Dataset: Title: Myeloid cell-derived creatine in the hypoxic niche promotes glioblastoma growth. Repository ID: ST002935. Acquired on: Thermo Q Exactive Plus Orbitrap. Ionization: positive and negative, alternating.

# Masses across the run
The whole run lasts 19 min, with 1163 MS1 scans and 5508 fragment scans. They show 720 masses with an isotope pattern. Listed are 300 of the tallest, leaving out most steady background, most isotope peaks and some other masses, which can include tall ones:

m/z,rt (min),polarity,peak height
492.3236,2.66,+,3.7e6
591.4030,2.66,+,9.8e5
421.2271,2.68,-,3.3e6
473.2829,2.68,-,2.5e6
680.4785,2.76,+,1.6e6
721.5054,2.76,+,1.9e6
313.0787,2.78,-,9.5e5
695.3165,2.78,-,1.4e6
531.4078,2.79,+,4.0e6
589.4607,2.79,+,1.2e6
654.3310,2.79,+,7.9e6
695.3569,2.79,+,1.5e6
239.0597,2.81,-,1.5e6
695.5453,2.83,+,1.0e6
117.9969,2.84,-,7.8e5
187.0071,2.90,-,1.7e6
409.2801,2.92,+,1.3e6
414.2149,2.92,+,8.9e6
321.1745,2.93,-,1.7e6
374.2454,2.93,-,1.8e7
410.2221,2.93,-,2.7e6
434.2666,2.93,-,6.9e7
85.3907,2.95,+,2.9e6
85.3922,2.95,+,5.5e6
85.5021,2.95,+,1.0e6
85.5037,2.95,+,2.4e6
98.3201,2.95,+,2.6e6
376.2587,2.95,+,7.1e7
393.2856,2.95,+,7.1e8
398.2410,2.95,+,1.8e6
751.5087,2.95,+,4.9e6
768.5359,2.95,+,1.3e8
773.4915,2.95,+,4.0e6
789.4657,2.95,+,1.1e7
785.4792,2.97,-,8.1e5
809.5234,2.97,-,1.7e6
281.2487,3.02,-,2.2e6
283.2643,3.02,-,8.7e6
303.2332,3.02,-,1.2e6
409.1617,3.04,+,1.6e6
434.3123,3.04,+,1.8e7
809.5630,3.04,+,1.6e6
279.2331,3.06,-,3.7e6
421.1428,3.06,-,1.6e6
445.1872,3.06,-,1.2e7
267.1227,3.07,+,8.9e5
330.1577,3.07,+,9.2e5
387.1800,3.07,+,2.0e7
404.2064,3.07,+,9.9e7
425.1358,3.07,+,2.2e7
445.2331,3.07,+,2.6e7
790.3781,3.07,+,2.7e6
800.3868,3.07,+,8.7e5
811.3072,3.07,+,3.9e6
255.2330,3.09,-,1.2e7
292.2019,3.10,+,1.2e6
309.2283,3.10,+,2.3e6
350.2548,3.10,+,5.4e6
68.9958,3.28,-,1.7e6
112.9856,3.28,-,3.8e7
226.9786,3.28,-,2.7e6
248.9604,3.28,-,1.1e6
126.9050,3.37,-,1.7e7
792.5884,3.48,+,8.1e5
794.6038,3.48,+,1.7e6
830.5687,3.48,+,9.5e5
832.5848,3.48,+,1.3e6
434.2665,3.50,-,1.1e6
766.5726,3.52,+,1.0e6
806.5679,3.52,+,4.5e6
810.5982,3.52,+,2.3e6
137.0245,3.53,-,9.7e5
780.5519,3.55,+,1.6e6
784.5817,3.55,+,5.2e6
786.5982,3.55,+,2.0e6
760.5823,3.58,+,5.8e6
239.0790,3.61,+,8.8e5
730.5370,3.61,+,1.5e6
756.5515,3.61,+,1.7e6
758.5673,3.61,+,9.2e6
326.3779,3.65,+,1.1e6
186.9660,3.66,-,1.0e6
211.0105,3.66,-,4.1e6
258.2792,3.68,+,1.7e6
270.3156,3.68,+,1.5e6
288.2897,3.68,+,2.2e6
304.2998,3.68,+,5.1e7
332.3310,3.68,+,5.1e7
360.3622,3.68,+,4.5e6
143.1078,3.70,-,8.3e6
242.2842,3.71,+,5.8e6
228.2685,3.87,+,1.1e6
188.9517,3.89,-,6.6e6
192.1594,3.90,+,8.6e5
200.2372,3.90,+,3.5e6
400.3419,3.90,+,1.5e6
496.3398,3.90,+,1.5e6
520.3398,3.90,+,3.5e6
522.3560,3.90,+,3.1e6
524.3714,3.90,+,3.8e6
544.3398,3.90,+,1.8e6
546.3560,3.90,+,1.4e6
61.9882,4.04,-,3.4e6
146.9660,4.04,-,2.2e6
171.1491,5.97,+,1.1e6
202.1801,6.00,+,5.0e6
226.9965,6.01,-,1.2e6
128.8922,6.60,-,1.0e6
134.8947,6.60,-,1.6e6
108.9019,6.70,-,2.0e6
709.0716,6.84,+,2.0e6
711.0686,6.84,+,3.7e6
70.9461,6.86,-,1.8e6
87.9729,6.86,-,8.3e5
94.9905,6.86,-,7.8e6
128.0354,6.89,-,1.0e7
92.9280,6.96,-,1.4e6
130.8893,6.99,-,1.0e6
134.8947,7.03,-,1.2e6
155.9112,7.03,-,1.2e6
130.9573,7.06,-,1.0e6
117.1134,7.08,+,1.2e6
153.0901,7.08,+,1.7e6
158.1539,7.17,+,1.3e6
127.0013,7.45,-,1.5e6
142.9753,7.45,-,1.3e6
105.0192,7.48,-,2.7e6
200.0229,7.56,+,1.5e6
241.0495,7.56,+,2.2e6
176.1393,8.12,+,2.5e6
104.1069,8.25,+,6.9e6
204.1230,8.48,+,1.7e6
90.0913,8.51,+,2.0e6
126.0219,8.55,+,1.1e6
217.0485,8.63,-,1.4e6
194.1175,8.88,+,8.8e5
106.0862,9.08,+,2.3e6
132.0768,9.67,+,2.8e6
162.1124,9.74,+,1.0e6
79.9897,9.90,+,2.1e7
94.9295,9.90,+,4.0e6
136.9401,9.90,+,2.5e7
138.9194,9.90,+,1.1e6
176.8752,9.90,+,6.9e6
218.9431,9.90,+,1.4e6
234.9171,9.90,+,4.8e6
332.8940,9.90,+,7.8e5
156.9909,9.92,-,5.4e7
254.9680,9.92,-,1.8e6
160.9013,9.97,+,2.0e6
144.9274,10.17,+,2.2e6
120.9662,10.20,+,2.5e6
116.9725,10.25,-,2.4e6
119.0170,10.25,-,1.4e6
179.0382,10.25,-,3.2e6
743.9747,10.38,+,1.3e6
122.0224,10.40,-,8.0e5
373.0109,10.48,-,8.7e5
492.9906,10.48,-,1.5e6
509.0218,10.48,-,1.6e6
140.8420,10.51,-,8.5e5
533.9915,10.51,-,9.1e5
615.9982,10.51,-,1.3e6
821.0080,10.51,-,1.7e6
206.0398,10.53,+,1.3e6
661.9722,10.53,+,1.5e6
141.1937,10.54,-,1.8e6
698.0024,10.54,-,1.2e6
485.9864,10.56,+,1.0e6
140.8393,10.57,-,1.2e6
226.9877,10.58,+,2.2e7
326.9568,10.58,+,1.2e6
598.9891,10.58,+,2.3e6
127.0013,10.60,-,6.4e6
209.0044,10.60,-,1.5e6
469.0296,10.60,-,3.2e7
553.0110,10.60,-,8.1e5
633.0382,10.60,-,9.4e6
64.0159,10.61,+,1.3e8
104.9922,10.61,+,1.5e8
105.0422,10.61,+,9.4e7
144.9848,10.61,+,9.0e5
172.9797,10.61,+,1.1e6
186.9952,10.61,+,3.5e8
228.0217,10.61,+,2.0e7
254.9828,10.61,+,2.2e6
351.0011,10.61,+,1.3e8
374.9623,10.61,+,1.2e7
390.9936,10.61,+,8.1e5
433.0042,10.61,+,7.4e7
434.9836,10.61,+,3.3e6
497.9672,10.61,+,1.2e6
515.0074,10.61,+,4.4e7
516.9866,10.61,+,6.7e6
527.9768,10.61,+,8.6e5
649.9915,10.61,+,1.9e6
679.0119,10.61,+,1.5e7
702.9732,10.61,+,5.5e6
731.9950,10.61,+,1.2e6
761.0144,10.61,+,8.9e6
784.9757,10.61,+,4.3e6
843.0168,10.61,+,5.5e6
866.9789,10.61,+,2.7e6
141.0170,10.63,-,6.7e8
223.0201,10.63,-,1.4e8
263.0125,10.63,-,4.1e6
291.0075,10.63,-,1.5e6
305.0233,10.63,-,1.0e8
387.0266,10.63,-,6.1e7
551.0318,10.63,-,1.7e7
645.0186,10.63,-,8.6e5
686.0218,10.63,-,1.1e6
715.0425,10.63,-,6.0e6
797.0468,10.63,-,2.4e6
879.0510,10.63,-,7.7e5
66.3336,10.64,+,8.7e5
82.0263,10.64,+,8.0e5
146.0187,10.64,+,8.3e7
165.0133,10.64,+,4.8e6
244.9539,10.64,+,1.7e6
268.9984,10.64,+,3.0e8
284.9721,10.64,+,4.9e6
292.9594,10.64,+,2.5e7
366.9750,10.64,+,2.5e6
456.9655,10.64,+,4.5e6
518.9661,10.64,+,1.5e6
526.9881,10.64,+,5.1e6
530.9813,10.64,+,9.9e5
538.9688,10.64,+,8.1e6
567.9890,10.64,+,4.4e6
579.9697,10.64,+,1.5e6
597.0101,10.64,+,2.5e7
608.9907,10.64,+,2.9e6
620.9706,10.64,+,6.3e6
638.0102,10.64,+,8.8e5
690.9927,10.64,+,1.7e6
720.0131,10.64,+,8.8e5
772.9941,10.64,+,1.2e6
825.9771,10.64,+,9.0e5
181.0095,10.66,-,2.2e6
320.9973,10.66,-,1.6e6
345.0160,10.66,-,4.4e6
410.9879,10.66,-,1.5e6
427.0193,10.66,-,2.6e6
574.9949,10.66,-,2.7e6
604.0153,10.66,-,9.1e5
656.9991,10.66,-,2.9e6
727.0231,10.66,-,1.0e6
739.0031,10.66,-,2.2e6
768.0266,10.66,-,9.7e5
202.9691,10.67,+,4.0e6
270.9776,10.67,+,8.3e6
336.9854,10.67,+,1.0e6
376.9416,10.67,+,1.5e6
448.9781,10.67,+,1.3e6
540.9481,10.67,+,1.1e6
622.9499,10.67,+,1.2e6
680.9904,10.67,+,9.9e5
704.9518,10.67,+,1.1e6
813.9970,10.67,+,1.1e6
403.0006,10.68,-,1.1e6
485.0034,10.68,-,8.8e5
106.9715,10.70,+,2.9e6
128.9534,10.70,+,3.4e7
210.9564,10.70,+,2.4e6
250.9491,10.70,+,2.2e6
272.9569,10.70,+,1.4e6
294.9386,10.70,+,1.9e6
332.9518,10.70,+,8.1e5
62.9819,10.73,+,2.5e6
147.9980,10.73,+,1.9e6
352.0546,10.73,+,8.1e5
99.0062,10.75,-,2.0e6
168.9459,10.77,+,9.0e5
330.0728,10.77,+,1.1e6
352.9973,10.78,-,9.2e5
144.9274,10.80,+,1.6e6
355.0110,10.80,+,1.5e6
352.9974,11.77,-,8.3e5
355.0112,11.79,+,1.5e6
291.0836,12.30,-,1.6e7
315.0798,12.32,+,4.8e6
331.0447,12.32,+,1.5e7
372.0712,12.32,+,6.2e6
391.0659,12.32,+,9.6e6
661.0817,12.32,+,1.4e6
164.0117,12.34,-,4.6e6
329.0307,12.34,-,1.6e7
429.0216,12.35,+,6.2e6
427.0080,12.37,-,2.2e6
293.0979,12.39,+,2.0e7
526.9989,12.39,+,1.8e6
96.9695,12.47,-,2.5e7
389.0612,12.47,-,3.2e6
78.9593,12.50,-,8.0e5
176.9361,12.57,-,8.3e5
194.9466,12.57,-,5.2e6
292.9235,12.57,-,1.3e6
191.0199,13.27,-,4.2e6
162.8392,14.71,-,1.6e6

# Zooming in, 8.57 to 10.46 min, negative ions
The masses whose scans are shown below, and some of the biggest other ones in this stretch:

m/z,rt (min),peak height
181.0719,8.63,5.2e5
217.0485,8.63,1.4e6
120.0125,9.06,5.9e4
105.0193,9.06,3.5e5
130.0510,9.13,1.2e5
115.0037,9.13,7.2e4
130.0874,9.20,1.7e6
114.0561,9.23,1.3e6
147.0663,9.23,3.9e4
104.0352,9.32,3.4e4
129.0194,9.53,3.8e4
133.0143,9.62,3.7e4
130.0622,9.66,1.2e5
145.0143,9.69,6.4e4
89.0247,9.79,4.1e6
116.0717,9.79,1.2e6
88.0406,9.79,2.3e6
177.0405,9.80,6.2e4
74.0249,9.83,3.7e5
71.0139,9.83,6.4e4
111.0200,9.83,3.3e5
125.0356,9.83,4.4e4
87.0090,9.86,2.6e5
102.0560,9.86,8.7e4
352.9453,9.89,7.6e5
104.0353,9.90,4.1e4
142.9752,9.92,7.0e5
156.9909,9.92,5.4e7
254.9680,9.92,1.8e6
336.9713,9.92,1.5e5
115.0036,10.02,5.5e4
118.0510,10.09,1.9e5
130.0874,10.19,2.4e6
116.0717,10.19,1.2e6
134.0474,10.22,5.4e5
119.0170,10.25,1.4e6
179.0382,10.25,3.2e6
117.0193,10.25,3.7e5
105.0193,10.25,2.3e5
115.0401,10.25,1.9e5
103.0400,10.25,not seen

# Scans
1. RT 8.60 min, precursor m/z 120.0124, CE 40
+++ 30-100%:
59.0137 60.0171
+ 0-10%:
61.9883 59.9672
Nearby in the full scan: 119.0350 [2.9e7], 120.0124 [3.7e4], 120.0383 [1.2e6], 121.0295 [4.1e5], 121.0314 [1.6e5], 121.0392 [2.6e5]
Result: Tentatively Cysteine, NC(CS)C(=O)O (C3H7NO2S, [M-H]-). The spectrum may be mixed.
Assigned peaks:
59.0137 = C2H3O2- loss of CH3NS
Chance of each structure for C3H7NO2S [M-H]-:
Cysteine, NC(CS)C(=O)O, p=0.52
3-(sulfanylamino)propanoic acid, O=C(O)CCNS, p=0.20
3-nitropropane-1-thiol, O=[N+]([O-])CCCS, p=0.09
other, p=0.19

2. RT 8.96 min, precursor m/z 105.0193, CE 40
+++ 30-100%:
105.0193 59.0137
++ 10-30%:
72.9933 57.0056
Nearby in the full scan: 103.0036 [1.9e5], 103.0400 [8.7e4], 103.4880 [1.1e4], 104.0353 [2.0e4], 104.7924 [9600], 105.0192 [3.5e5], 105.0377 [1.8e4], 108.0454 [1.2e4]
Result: The ion is C3H5O4-.
Assigned peaks:
59.0137 = C2H3O2- loss of CH2O2
72.9933 = C2HO3- loss of CH4O
105.0193 = C3H5O4- precursor

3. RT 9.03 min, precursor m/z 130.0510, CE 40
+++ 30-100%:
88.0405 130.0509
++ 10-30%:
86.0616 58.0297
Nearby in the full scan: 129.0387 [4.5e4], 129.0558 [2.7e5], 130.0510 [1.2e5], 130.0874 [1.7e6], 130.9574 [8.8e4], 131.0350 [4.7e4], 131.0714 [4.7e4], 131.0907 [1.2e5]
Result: [M-H]- of C5H9NO3; a weak lead is N-acetylalanine, CC(=O)NC(C)C(=O)O or something close to it. Class: Carboxylic acids and derivatives. The spectrum may be mixed.
Assigned peaks:
58.0297 = C2H4NO- loss of C3H4O2
86.0616 = C4H8NO- loss of CO2
88.0405 = C3H6NO2- loss of C2H2O
130.0509 = C5H8NO3- precursor
Chance of each structure for C5H9NO3 [M-H]-:
N-acetylalanine, CC(=O)NC(C)C(=O)O, p=0.26
N-Acetyl-beta-alanine, CC(=O)NCCC(=O)O, p=0.17
other, p=0.57

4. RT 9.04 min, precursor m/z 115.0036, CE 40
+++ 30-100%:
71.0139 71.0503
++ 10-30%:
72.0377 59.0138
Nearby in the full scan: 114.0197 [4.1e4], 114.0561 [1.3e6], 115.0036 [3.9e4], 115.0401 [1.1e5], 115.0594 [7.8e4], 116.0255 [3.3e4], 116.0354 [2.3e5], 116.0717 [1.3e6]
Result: The ion is C4H3O4-.
Assigned peaks:
59.0138 = C2H3O2- loss of C2O2
71.0139 = C3H3O2- loss of CO2

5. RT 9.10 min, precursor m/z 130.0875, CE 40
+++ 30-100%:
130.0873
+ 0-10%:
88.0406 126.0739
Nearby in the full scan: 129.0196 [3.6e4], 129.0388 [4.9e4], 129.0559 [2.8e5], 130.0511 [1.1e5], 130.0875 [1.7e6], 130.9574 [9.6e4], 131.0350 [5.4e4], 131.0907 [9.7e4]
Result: The ion is C6H12NO2-. This scan alone may not settle the call.
Assigned peaks:
88.0406 = C3H6NO2- loss of C3H6
130.0873 = C6H12NO2- precursor

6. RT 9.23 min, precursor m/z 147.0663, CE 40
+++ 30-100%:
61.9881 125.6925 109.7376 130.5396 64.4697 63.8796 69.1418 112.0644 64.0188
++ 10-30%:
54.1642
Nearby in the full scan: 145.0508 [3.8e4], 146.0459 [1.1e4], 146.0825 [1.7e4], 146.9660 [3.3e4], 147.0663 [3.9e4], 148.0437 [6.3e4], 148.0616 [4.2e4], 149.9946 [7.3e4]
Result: The ion is C6H11O4-. Much of the strong signal is not assigned to this ion.

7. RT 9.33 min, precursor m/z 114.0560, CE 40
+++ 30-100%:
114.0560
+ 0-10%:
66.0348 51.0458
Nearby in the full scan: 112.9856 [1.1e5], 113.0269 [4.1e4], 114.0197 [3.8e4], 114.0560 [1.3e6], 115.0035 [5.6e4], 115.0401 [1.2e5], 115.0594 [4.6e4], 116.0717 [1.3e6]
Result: Likely formula C5H9NO2 ([M-H]-, ion C5H8NO2-). This scan alone may not settle the call.
Assigned peaks:
66.0348 = C4H4N- loss of CH4O2
114.0560 = C5H8NO2- precursor
Chance of each structure for C5H9NO2 [M-H]-:
N-Methyldiacetamide, CC(=O)N(C)C(C)=O, p=0.12
2-(prop-1-en-2-ylamino)acetic acid, C=C(C)NCC(=O)O, p=0.08
N-hydroxy-N-prop-1-en-2-ylacetamide, C=C(C)N(O)C(C)=O, p=0.03
N-(2-oxopropyl)acetamide, CC(=O)CNC(C)=O, p=0.03
other, p=0.74

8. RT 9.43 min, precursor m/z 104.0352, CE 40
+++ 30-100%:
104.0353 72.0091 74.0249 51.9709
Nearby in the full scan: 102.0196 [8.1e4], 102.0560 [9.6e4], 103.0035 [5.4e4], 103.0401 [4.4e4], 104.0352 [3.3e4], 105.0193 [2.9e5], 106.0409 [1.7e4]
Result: Likely formula C3H7NO3 ([M-H]-, ion C3H6NO3-).
Assigned peaks:
72.0091 = C2H2NO2- loss of CH4O
74.0249 = C2H4NO2- loss of CH2O
104.0353 = C3H6NO3- precursor
Chance of each structure for C3H7NO3 [M-H]-:
SERINE, NC(CO)C(=O)O, p=0.48
2,3-dihydroxypropanamide, NC(=O)C(O)CO, p=0.11
other, p=0.41

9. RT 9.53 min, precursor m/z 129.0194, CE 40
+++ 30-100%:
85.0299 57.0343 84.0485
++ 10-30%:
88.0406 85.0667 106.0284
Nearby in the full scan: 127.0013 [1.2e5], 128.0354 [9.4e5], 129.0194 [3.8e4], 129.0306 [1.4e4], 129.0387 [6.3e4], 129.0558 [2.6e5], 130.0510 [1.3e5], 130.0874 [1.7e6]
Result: Likely formula C5H6O4 ([M-H]-, ion C5H5O4-).
Assigned peaks:
57.0343 = C3H5O- loss of C2O3
85.0299 = C4H5O2- loss of CO2
Chance of each structure for C5H6O4 [M-H]-:
Acetylpyruvic acid, CC(=O)CC(=O)C(=O)O, p=0.27
Itaconic acid, C=C(CC(=O)O)C(=O)O, p=0.14
O=C1CCC(C(=O)O)O1, p=0.07
2,5-dioxopentanoic acid, O=CCCC(=O)C(=O)O, p=0.07
other, p=0.45

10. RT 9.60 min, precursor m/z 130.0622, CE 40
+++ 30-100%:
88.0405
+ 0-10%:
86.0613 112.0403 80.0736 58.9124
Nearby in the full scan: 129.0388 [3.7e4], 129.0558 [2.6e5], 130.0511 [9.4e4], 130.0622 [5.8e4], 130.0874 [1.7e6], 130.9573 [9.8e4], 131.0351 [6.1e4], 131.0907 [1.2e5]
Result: Likely formula C4H9N3O2 ([M-H]-, ion C4H8N3O2-).
Assigned peaks:
88.0405 = C3H6NO2- loss of CH2N2
Chance of each structure for C4H9N3O2 [M-H]-:
Creatine, CN(CC(=O)O)C(=N)N, p=0.36
3-Guanidinopropionic acid, NC(N)=NCCC(=O)O, p=0.03
other, p=0.61

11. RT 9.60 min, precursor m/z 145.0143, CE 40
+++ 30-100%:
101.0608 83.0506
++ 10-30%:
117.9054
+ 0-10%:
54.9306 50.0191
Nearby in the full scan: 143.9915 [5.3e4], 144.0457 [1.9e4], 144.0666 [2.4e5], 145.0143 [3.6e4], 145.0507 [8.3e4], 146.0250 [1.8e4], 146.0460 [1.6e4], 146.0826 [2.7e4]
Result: Best ion formula, uncertain: C5H5O5-. Much of the strong signal is not assigned to this ion. The spectrum may be mixed.

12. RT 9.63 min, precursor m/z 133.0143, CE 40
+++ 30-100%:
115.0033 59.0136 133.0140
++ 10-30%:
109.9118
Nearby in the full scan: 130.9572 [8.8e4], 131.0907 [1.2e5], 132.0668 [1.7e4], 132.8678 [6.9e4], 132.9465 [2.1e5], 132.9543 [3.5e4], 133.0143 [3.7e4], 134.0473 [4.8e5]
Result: The ion is C4H5O5-.
Assigned peaks:
59.0136 = C2H3O2- loss of C2H2O3
115.0033 = C4H3O4- loss of H2O
133.0140 = C4H5O5- precursor

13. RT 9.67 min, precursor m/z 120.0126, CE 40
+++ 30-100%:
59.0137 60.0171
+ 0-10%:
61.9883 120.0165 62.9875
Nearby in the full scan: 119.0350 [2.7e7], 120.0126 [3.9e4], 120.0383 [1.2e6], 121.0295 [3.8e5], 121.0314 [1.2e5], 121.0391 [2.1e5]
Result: Tentatively Cysteine, NC(CS)C(=O)O (C3H7NO2S, [M-H]-). The spectrum may be mixed.
Assigned peaks:
59.0137 = C2H3O2- loss of CH3NS
Chance of each structure for C3H7NO2S [M-H]-:
Cysteine, NC(CS)C(=O)O, p=0.52
3-(sulfanylamino)propanoic acid, O=C(O)CCNS, p=0.20
3-nitropropane-1-thiol, O=[N+]([O-])CCCS, p=0.09
other, p=0.19

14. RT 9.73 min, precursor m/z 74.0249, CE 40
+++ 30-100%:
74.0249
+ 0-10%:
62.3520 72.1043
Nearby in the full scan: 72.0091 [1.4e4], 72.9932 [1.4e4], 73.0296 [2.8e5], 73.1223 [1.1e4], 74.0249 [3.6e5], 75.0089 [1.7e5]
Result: The ion is C2H4NO2-. May be an in-source fragment.

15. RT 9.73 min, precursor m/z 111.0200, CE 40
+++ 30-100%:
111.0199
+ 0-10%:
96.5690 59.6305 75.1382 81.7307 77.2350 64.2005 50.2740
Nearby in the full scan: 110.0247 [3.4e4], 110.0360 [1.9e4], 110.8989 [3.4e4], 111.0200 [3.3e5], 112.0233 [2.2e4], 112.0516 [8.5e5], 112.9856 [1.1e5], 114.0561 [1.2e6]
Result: Best ion formula, uncertain: C4H3N2O2-. This scan alone may not settle the call.

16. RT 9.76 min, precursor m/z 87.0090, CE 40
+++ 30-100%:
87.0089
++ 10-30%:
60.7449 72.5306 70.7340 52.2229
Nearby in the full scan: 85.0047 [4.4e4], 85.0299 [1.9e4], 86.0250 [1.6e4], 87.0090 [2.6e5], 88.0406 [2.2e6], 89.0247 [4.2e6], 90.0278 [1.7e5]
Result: The ion is C3H3O3-. This scan alone may not settle the call.

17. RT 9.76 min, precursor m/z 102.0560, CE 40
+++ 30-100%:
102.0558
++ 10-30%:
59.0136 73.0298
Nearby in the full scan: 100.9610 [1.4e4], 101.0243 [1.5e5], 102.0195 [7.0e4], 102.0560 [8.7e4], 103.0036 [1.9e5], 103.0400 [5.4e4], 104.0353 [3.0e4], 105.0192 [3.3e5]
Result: Likely formula C4H9NO2 ([M-H]-, ion C4H8NO2-). Class: Carboxylic acids and derivatives.
Assigned peaks:
59.0136 = C2H3O2- loss of C2H5N
73.0298 = C3H5O2- loss of CH3N
102.0558 = C4H8NO2- precursor
Chance of each structure for C4H9NO2 [M-H]-:
3-aminoisobutanoic acid, CC(CN)C(=O)O, p=0.19
other, p=0.81

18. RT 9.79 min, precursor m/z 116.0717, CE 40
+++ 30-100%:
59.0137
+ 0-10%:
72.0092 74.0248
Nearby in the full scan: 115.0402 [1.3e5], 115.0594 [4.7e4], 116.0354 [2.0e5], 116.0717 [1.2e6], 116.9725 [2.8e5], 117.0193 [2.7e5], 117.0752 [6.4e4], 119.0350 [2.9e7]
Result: The ion is C5H10NO2-. Class: Carboxylic acids and derivatives.
Assigned peaks:
59.0137 = C2H3O2- loss of C3H7N
72.0092 = C2H2NO2- loss of C3H8
74.0248 = C2H4NO2- loss of C3H6

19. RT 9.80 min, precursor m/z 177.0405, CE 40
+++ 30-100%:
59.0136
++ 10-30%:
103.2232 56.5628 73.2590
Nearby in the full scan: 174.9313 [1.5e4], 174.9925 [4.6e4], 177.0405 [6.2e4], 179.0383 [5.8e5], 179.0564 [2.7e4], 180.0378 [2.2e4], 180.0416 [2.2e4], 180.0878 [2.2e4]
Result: The ion is C6H9O6-. This scan alone may not settle the call.
Assigned peaks:
59.0136 = C2H3O2-

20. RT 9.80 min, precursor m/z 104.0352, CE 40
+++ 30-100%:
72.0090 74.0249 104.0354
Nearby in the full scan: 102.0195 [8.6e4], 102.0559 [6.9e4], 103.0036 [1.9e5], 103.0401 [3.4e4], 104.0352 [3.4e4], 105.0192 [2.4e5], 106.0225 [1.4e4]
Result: [M-H]- of C3H7NO3; a weak lead is SERINE, NC(CO)C(=O)O or something close to it.
Assigned peaks:
72.0090 = C2H2NO2- loss of CH4O
74.0249 = C2H4NO2- loss of CH2O
104.0354 = C3H6NO3- precursor
Chance of each structure for C3H7NO3 [M-H]-:
SERINE, NC(CO)C(=O)O, p=0.44
other, p=0.56

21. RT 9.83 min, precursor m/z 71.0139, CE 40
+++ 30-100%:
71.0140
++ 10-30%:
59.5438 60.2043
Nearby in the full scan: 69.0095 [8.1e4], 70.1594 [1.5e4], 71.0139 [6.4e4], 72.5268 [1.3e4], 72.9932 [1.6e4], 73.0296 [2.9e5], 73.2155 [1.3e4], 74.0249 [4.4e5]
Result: The ion is C3H3O2-. May be an in-source fragment.

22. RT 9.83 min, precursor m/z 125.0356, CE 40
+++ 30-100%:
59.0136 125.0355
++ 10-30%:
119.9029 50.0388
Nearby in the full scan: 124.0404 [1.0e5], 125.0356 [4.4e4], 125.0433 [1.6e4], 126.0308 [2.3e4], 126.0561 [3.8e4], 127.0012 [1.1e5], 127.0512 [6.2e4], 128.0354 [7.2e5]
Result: Best ion formula, uncertain: C5H5N2O2-.
Assigned peaks:
59.0136 = C2H3O2- loss of C3H2N2
125.0355 = C5H5N2O2- precursor

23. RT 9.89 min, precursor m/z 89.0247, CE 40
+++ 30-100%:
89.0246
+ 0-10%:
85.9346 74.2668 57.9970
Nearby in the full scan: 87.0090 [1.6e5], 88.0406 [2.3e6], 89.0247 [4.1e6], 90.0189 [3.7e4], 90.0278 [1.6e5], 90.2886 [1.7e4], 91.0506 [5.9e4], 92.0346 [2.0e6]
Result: The ion is C3H5O3-. This scan alone may not settle the call.

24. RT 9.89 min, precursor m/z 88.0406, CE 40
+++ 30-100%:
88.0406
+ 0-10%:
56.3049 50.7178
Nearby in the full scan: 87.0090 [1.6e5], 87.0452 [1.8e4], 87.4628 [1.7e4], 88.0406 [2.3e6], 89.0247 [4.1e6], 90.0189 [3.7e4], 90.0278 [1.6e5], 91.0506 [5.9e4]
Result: Best ion formula, uncertain: C3H6NO2-. May be an in-source fragment.

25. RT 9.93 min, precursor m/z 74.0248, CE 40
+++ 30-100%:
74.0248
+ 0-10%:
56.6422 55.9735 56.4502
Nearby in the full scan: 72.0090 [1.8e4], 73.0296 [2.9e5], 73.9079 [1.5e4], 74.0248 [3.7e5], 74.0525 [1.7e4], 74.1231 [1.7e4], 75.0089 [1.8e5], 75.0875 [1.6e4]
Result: The ion is C2H4NO2-. May be an in-source fragment.

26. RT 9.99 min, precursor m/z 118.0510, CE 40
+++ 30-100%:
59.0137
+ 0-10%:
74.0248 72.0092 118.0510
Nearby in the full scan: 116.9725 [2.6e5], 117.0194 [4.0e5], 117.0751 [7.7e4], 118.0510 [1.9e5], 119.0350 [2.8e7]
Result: Likely formula C4H9NO3 ([M-H]-, ion C4H8NO3-). Class: Carboxylic acids and derivatives.
Assigned peaks:
59.0137 = C2H3O2- loss of C2H5NO
118.0510 = C4H8NO3- precursor
Chance of each structure for C4H9NO3 [M-H]-:
threonine, CC(O)C(N)C(=O)O, p=0.44
N-hydroxy-N-(2-hydroxyethyl)acetamide, CC(=O)N(O)CCO, p=0.09
.gamma.-Amino-.beta.-hydroxybutyric acid, NCC(O)CC(=O)O, p=0.08
N-ethoxy-N-hydroxyacetamide, CCON(O)C(C)=O, p=0.08
N-hydroxy-N-(1-hydroxyethyl)acetamide, CC(=O)N(O)C(C)O, p=0.05
other, p=0.26

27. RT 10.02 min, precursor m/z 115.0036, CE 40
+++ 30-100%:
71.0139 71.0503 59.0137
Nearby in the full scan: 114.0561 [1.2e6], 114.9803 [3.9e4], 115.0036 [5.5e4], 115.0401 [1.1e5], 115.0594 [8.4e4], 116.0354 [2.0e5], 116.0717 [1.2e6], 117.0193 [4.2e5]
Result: The ion is C4H3O4-.
Assigned peaks:
59.0137 = C2H3O2- loss of C2O2
71.0139 = C3H3O2- loss of CO2

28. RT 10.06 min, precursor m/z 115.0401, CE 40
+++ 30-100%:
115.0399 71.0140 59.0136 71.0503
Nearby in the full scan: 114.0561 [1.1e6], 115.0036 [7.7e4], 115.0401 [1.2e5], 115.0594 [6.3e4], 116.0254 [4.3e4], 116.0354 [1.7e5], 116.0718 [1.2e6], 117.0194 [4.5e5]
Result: Likely formula C5H8O3 ([M-H]-, ion C5H7O3-).
Assigned peaks:
59.0136 = C2H3O2- loss of C3H4O
71.0140 = C3H3O2- loss of C2H4O
71.0503 = C4H7O- loss of CO2
115.0399 = C5H7O3- precursor
Chance of each structure for C5H8O3 [M-H]-:
5-oxopentanoate, O=CCCCC(=O)O, p=0.18
other, p=0.82

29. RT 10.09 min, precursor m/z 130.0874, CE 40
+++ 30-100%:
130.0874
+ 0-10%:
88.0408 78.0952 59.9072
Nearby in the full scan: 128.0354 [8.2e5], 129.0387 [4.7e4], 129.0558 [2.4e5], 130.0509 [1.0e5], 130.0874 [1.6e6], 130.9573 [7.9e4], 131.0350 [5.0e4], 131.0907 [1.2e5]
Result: The ion is C6H12NO2-.
Assigned peaks:
88.0408 = C3H6NO2- loss of C3H6
130.0874 = C6H12NO2- precursor

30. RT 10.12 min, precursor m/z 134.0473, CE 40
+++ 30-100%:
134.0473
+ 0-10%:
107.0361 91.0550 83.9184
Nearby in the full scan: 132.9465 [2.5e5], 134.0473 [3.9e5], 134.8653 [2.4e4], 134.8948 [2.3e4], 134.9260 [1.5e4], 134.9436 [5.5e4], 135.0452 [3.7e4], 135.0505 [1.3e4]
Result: The ion is C5H4N5-.
Assigned peaks:
107.0361 = C4H3N4- loss of HCN
134.0473 = C5H4N5- precursor

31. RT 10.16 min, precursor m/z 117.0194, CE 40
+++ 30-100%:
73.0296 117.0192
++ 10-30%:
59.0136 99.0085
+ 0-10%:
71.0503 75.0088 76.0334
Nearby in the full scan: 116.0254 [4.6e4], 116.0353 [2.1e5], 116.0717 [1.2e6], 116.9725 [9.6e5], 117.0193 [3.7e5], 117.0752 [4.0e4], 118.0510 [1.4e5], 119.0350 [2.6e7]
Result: The ion is C4H5O4-.
Assigned peaks:
59.0136 = C2H3O2- loss of C2H2O2
73.0296 = C3H5O2- loss of CO2
99.0085 = C4H3O3- loss of H2O
117.0192 = C4H5O4- precursor

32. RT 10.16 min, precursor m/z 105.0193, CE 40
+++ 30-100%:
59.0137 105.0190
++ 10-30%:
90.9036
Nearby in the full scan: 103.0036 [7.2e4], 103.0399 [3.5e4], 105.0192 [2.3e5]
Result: The ion is C3H5O4-.
Assigned peaks:
59.0137 = C2H3O2- loss of CH2O2
105.0190 = C3H5O4- precursor

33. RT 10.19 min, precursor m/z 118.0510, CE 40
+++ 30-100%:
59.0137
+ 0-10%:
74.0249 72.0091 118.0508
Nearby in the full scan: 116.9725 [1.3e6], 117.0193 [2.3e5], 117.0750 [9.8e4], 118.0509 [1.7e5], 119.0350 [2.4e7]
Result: Likely formula C4H9NO3 ([M-H]-, ion C4H8NO3-).
Assigned peaks:
59.0137 = C2H3O2- loss of C2H5NO
74.0249 = C2H4NO2- loss of C2H4O
118.0508 = C4H8NO3- precursor
Chance of each structure for C4H9NO3 [M-H]-:
threonine, CC(O)C(N)C(=O)O, p=0.44
N-hydroxy-N-(2-hydroxyethyl)acetamide, CC(=O)N(O)CCO, p=0.09
.gamma.-Amino-.beta.-hydroxybutyric acid, NCC(O)CC(=O)O, p=0.08
N-ethoxy-N-hydroxyacetamide, CCON(O)C(C)=O, p=0.08
N-hydroxy-N-(1-hydroxyethyl)acetamide, CC(=O)N(O)C(C)O, p=0.05
other, p=0.26

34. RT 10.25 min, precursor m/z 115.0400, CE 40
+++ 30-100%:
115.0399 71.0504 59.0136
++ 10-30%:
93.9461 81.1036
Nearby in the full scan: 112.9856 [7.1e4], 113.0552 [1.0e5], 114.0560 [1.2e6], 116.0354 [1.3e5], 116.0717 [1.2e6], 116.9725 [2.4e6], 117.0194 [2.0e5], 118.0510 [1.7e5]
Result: Likely formula C5H8O3 ([M-H]-, ion C5H7O3-).
Assigned peaks:
59.0136 = C2H3O2- loss of C3H4O
71.0504 = C4H7O- loss of CO2
115.0399 = C5H7O3- precursor

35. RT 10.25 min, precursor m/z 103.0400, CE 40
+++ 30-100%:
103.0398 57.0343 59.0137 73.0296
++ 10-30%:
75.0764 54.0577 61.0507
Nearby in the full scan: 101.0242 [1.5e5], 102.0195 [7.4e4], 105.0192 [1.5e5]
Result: The ion is C4H7O3-.
Assigned peaks:
57.0343 = C3H5O- loss of CH2O2
59.0137 = C2H3O2- loss of C2H4O
73.0296 = C3H5O2- loss of CH2O
103.0398 = C4H7O3- precursor

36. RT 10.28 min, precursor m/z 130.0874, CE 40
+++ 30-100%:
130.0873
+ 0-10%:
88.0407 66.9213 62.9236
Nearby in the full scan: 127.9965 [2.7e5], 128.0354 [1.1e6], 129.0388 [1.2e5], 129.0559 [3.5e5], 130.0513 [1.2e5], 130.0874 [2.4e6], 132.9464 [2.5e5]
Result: The ion is C6H12NO2-.
Assigned peaks:
88.0407 = C3H6NO2- loss of C3H6
130.0873 = C6H12NO2- precursor

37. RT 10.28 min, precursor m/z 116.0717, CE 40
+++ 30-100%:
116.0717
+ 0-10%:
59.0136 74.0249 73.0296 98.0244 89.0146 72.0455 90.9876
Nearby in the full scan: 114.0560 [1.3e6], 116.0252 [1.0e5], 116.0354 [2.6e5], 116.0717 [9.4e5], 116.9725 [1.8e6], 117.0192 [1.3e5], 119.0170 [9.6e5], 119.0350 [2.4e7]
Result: The ion is C5H10NO2-. Class: Carboxylic acids and derivatives.
Assigned peaks:
59.0136 = C2H3O2- loss of C3H7N
72.0455 = C3H6NO- loss of C2H4O
73.0296 = C3H5O2- loss of C2H5N
74.0249 = C2H4NO2- loss of C3H6
116.0717 = C5H10NO2- precursor

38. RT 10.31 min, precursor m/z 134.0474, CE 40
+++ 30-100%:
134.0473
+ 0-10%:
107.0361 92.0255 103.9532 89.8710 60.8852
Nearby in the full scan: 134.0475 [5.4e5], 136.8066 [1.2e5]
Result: The ion is C5H4N5-.
Assigned peaks:
92.0255 = C4H2N3- loss of CH2N2
107.0361 = C4H3N4- loss of HCN
134.0473 = C5H4N5- precursor

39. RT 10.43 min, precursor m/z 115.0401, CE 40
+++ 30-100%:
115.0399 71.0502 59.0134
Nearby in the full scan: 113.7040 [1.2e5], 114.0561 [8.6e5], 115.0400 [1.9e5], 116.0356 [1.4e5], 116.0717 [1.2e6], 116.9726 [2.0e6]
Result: Likely formula C5H8O3 ([M-H]-, ion C5H7O3-).
Assigned peaks:
59.0134 = C2H3O2- loss of C3H4O
71.0502 = C4H7O- loss of CO2
115.0399 = C5H7O3- precursor
Chance of each structure for C5H8O3 [M-H]-:
3-hydroxypent-2-enoic acid, CCC(O)=CC(=O)O, p=0.10
5-oxopentanoate, O=CCCCC(=O)O, p=0.08
other, p=0.82

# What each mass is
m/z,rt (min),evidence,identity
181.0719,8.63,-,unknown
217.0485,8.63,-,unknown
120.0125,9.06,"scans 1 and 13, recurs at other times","tentatively Cysteine, C3H7NO2S [M-H]- (the spectrum may be mixed) (perhaps background, or a peak's tail)"
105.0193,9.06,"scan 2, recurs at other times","C3H5O4- (perhaps background, or a peak's tail)"
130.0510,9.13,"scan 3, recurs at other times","tentatively N-acetylalanine or an isomer, C5H9NO3 [M-H]- (the spectrum may be mixed) (perhaps background, or a peak's tail)"
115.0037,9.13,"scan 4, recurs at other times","C4H3O4- (perhaps background, or a peak's tail)"
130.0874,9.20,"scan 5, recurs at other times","probably C6H12NO2- (perhaps background, or a peak's tail)"
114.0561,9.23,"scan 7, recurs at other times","probably C5H9NO2 [M-H]- (perhaps background, or a peak's tail)"
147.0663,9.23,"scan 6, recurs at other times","probably C6H11O4- (the spectrum may be mixed) (perhaps background, or a peak's tail)"
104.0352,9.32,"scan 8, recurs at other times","probably C3H7NO3 [M-H]- (perhaps background, or a peak's tail)"
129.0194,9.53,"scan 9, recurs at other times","probably C5H6O4 [M-H]- (perhaps background, or a peak's tail)"
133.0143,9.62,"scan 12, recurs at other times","C4H5O5- (perhaps background, or a peak's tail)"
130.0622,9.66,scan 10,probably C4H9N3O2 [M-H]-
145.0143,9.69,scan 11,tentatively C5H5O5- (the spectrum may be mixed)
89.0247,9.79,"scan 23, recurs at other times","probably C3H5O3- (perhaps background, or a peak's tail)"
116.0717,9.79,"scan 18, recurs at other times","C5H10NO2- (perhaps background, or a peak's tail)"
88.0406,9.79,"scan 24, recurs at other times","tentatively C3H6NO2- (perhaps background, or a peak's tail)"
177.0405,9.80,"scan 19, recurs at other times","probably C6H9O6- (perhaps background, or a peak's tail)"
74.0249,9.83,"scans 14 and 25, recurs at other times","probably C2H4NO2- (perhaps background, or a peak's tail)"
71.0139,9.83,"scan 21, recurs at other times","probably C3H3O2- (perhaps background, or a peak's tail)"
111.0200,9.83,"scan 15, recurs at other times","tentatively C4H3N2O2- (perhaps background, or a peak's tail)"
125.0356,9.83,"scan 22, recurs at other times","tentatively C5H5N2O2- (perhaps background, or a peak's tail)"
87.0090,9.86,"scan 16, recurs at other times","probably C3H3O3- (perhaps background, or a peak's tail)"
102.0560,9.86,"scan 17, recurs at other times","probably C4H9NO2 [M-H]- (perhaps background, or a peak's tail)"
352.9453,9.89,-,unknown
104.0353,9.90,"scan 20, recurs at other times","tentatively SERINE or an isomer, C3H7NO3 [M-H]- (perhaps background, or a peak's tail)"
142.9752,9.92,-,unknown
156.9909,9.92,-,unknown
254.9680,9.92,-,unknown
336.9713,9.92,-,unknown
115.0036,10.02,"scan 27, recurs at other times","C4H3O4- (perhaps background, or a peak's tail)"
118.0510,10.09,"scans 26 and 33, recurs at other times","probably C4H9NO3 [M-H]- (perhaps background, or a peak's tail)"
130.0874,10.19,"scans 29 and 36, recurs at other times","C6H12NO2- (perhaps background, or a peak's tail)"
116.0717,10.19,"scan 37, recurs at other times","C5H10NO2- (perhaps background, or a peak's tail)"
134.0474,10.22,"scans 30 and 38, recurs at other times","C5H4N5- (perhaps background, or a peak's tail)"
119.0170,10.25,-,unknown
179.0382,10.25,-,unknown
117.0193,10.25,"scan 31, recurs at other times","C4H5O4- (perhaps background, or a peak's tail)"
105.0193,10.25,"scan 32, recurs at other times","C3H5O4- (perhaps background, or a peak's tail)"
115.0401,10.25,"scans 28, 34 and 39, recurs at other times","probably C5H8O3 [M-H]- (perhaps background, or a peak's tail)"
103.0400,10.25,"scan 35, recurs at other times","C4H7O3- (not in the survey scan, so doubtful) (perhaps background, or a peak's tail)"